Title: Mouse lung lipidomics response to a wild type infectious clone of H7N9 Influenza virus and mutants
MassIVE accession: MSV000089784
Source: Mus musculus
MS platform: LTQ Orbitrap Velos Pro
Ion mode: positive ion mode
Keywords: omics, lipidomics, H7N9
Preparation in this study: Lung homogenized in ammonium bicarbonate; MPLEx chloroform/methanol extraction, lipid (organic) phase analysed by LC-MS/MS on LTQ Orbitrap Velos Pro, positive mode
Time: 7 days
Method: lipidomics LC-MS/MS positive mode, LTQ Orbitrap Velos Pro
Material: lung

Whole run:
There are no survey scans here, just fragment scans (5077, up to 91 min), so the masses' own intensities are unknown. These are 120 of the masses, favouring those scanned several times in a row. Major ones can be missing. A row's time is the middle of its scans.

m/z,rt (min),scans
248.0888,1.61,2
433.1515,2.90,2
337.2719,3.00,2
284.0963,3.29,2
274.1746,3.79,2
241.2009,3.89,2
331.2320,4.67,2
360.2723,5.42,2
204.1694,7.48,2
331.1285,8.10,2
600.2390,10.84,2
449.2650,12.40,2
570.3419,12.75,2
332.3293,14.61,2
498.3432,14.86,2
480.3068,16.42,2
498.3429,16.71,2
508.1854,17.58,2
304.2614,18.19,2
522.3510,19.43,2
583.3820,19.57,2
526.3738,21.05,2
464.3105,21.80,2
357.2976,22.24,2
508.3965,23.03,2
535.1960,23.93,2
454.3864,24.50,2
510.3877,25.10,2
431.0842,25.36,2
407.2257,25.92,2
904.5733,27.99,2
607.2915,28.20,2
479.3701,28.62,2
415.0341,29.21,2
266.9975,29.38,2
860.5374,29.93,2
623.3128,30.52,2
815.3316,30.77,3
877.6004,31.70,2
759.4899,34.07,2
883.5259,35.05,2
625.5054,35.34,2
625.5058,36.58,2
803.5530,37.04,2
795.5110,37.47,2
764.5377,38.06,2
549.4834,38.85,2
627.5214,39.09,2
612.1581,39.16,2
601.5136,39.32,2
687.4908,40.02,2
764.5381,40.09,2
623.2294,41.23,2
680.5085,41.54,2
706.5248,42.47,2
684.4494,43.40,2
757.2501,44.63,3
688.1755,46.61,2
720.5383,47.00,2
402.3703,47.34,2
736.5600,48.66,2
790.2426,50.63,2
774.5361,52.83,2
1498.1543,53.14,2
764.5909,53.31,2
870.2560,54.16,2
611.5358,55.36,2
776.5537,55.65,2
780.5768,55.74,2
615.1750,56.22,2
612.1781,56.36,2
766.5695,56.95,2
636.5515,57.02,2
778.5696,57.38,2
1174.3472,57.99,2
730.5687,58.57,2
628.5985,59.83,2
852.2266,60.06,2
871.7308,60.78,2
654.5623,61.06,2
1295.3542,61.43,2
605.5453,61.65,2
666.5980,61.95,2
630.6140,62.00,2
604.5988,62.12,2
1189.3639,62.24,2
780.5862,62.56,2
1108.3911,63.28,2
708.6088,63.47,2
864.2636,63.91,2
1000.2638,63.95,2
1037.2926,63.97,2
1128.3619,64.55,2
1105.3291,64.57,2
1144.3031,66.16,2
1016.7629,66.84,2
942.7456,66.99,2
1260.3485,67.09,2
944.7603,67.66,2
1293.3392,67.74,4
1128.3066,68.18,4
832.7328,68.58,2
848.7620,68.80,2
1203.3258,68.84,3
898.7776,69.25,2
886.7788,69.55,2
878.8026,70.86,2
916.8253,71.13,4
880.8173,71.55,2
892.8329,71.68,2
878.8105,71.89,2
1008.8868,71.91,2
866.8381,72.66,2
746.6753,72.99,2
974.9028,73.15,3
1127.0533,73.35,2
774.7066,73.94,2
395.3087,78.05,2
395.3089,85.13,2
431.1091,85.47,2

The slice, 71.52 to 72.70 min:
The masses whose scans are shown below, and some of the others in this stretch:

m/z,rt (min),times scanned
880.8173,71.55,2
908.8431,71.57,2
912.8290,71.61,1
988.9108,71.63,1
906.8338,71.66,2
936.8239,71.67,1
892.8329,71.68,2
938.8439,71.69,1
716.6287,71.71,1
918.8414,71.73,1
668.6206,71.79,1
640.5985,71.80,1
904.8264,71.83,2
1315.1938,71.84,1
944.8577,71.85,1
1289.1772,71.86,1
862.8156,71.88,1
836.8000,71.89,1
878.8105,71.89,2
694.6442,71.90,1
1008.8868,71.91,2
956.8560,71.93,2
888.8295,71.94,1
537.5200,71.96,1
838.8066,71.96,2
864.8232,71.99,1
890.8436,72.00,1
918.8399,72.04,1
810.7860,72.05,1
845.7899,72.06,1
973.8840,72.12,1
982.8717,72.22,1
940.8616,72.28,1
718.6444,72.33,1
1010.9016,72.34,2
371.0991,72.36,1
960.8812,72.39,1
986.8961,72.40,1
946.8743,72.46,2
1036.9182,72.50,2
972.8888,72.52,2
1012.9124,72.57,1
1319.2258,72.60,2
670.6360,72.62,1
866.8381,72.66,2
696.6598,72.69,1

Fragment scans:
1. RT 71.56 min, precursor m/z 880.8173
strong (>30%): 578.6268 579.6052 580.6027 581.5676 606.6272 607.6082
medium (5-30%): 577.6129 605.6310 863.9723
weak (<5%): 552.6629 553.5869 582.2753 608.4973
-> Ion formula probably C55H108NO6+. The selected precursor is its M+2 isotope peak.

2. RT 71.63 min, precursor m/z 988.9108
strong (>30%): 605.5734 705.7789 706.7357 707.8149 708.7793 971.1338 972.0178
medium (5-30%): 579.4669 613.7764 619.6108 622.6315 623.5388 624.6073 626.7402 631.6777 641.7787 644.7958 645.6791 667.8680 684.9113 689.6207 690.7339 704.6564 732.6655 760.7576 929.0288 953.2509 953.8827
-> Ion formula probably C63H120NO6+. The selected precursor is its M+2 isotope peak.

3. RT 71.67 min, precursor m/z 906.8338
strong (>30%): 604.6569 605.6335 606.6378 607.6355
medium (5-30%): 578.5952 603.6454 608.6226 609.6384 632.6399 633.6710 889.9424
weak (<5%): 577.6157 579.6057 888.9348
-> Ion formula probably C57H110NO6+. The selected precursor is its M+2 isotope peak.

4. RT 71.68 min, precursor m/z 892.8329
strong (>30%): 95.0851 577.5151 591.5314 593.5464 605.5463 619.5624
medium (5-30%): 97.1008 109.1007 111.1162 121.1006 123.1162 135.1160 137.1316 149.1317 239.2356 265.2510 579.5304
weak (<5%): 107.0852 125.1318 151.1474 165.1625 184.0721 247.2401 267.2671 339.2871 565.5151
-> Low-mass fragments fit 149.1317 C11H17+, 137.1316 C10H17+, 135.1160 C10H15+, 123.1162 C9H15+, 121.1006 C9H13+, 111.1162 C8H15+, 109.1007 C8H13+, 97.1008 C7H13+, 95.0851 C7H11+.

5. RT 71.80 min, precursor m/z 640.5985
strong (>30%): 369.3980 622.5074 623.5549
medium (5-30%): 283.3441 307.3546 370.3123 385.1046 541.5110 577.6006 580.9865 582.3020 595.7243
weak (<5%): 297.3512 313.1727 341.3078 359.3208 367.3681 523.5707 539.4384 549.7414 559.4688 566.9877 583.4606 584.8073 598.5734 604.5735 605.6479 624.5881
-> Ion formula probably C43H78NO2+. This scan alone may not settle the call.

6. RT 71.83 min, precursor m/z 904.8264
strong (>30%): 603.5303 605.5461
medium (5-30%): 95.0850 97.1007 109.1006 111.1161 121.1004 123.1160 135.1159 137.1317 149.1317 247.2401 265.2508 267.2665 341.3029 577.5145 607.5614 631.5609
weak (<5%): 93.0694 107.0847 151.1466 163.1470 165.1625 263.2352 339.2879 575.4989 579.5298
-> [M+NH4]+ of TG 54:2, C57H106O6 (rule-based lipid annotation). Only the total of carbons and double bonds is known.
Peak assignments:
- 95.0850: C7H11+
- 97.1007: C7H13+
- 109.1006: C8H13+
- 111.1161: C8H15+
- 121.1004: C9H13+
- 123.1160: C9H15+
- 135.1159: C10H15+
- 137.1317: C10H17+
- 149.1317: C11H17+
- 247.2401: C18H31+
- 263.2352: C18H31O+
- 265.2508: C18H33O+
- 267.2665: C18H35O+
- 341.3029: C21H41O3+
- 577.5145: C37H69O4+
- 603.5303: C39H71O4+
- 605.5461: C39H73O4+
- 607.5614: C39H75O4+
- 631.5609: C41H75O4+

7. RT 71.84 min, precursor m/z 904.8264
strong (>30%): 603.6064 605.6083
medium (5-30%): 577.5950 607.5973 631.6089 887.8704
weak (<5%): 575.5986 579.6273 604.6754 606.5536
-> Ion formula probably C57H110NO6+.
Peak assignments:
- 603.6064: C41H79O2+
- 607.5973: C40H79O3+

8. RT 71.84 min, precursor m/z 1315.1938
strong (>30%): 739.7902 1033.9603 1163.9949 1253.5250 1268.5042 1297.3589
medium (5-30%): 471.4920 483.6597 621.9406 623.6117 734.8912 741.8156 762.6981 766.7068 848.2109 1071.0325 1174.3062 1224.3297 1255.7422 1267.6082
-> Ion formula C90H156NO4+; adduct and structure open. This ion alone may not settle the call. Much of the strong signal is not assigned to this ion.

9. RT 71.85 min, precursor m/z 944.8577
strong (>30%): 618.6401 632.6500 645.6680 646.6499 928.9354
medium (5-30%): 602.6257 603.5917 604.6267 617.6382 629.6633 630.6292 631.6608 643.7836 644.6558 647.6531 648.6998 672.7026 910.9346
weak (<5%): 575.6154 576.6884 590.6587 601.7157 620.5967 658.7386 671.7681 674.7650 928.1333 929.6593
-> Ion formula probably C60H114NO6+.

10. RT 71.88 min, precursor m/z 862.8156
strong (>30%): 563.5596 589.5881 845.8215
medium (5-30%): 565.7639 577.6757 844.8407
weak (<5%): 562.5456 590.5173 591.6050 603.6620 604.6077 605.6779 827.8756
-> Ion formula probably C55H108NO5+. This scan alone may not settle the call.
Peak assignments:
- 589.5881: C40H77O2+
- 591.6050: C40H79O2+

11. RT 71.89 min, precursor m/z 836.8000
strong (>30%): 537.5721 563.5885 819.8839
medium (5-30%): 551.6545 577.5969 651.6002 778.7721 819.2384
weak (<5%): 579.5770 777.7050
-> Ion formula probably C53H106NO5+. This scan alone may not settle the call.

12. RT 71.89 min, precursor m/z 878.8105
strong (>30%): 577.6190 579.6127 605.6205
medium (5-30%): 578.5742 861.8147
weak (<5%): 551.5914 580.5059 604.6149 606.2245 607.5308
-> Ion formula probably C55H108NO6+.

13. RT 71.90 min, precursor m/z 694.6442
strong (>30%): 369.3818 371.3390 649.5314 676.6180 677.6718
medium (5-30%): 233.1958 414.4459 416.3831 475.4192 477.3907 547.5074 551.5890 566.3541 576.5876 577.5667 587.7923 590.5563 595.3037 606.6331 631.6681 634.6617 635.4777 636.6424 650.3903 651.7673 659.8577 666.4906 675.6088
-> Ion formula probably C47H84NO2+. This scan alone may not settle the call.

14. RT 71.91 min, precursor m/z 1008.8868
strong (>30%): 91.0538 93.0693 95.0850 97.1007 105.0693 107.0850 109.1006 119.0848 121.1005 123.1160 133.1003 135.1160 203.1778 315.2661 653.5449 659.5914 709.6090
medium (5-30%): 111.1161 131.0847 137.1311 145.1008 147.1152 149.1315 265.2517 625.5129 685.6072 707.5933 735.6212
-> triacylglycerol; TG 62:6; C65H114O6; [M+NH4]+.
Peak assignments:
- 91.0538: C7H7+
- 93.0693: C7H9+
- 95.0850: C7H11+
- 97.1007: C7H13+
- 105.0693: C8H9+
- 107.0850: C8H11+
- 109.1006: C8H13+
- 111.1161: C8H15+
- 119.0848: C9H11+
- 121.1005: C9H13+
- 123.1160: C9H15+
- 131.0847: C10H11+
- 133.1003: C10H13+
- 135.1160: C10H15+
- 137.1311: C10H17+
- 145.1008: C11H13+
- 147.1152: C11H15+
- 149.1315: C11H17+
- 203.1778: C15H23+
- 265.2517: C18H33O+
- 315.2661: C22H35O+
- 653.5449: C43H73O4+
- 659.5914: C43H79O4+
- 685.6072: C45H81O4+
- 707.5933: C47H79O4+
- 709.6090: C47H81O4+

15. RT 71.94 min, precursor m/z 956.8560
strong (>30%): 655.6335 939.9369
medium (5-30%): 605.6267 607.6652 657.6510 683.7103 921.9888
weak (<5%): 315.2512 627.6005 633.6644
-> Ion formula probably C61H114NO6+. Much of the strong signal is not assigned to this ion.

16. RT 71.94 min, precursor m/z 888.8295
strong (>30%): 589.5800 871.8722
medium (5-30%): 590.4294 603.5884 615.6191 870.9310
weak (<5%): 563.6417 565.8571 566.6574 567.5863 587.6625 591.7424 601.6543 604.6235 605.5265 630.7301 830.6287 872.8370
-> Ion formula probably C57H110NO5+. This scan alone may not settle the call.

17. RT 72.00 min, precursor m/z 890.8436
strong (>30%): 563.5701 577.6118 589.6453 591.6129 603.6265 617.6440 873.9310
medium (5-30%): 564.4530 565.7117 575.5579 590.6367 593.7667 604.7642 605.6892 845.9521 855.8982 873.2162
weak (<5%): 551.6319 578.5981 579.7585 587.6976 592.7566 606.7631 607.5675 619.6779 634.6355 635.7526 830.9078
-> Ion formula probably C57H112NO5+. This scan alone may not settle the call.

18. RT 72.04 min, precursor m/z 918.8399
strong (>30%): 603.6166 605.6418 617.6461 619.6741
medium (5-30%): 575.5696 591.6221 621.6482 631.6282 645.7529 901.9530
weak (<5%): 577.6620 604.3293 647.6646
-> Ion formula probably C58H112NO6+.
Peak assignments:
- 619.6741: C43H87O+

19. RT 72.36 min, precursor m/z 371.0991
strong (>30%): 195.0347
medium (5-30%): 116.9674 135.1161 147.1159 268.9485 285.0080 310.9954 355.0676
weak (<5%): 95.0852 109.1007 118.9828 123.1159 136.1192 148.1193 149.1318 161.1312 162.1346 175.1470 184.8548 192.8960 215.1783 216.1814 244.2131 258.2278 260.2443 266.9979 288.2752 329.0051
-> Low-mass fragments fit 147.1159 C11H15+, 135.1161 C10H15+.

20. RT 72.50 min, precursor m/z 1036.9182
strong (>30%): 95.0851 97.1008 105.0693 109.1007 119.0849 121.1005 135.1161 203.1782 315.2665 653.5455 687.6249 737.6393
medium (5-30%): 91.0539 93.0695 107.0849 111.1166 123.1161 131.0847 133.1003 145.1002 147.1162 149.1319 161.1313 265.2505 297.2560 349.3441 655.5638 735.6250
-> Likely formula C67H118O6 ([M+NH4]+, ion C67H122NO6+).
Peak assignments:
- 91.0539: C7H7+
- 93.0695: C7H9+
- 95.0851: C7H11+
- 97.1008: C7H13+
- 105.0693: C8H9+
- 107.0849: C8H11+
- 109.1007: C8H13+
- 111.1166: C8H15+
- 119.0849: C9H11+
- 121.1005: C9H13+
- 123.1161: C9H15+
- 131.0847: C10H11+
- 133.1003: C10H13+
- 135.1161: C10H15+
- 145.1002: C11H13+
- 147.1162: C11H15+
- 149.1319: C11H17+
- 161.1313: C12H17+
- 203.1782: C15H23+
- 265.2505: C18H33O+
- 297.2560: C22H33+
- 315.2665: C22H35O+
- 349.3441: C24H45O+
- 653.5455: C43H73O4+
- 655.5638: C43H75O4+
- 687.6249: C45H83O4+
- 735.6250: C49H83O4+
- 737.6393: C49H85O4+

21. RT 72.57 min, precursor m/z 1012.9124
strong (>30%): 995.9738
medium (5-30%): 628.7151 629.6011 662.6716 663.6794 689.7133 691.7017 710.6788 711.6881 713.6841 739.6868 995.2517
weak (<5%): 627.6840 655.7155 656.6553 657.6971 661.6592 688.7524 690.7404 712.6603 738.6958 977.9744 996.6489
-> Ion formula probably C65H120NO6+. The selected precursor is its M+2 isotope peak.

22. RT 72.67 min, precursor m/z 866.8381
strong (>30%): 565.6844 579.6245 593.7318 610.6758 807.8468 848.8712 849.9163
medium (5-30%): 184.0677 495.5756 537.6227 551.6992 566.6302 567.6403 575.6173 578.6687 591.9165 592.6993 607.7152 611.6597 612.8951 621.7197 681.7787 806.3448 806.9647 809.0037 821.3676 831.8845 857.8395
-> Ion formula probably C55H110NO5+. The selected precursor is its M+2 isotope peak.

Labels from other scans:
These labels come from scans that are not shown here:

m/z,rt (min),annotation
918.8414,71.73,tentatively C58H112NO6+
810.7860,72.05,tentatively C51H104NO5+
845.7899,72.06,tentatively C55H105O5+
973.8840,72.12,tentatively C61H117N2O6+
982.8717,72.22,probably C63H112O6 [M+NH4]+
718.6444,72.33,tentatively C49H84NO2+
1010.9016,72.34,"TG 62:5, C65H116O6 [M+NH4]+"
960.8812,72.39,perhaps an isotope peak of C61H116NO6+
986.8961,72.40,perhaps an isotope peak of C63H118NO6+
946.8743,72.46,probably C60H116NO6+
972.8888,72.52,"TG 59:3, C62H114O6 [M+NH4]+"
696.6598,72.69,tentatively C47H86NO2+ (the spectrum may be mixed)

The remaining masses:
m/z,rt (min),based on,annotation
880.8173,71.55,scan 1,perhaps an isotope peak of C55H108NO6+
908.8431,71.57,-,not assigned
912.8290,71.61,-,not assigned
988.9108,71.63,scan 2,perhaps an isotope peak of C63H120NO6+
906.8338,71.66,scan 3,perhaps an isotope peak of C57H110NO6+
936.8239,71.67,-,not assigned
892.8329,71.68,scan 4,not assigned
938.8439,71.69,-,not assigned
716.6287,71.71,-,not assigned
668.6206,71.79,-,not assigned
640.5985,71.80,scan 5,tentatively C43H78NO2+
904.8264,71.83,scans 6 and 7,"TG 54:2, C57H106O6 [M+NH4]+"
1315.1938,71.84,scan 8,probably C90H156NO4+ (the spectrum may be mixed)
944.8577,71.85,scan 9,tentatively C60H114NO6+
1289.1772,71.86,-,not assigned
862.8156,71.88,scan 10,tentatively C55H108NO5+
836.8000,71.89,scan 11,tentatively C53H106NO5+
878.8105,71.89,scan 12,tentatively C55H108NO6+
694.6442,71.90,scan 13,tentatively C47H84NO2+
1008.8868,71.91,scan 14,"TG 62:6, C65H114O6 [M+NH4]+"
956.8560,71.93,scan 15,tentatively C61H114NO6+ (the spectrum may be mixed)
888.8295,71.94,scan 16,tentatively C57H110NO5+
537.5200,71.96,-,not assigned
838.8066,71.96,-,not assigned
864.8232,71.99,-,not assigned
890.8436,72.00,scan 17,tentatively C57H112NO5+
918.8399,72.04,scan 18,tentatively C58H112NO6+
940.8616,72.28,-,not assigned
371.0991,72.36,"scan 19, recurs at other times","not assigned (perhaps background, or a peak's tail)"
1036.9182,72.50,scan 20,probably C67H118O6 [M+NH4]+
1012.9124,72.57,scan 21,perhaps an isotope peak of C65H120NO6+
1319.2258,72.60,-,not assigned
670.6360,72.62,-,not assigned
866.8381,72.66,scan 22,perhaps an isotope peak of C55H110NO5+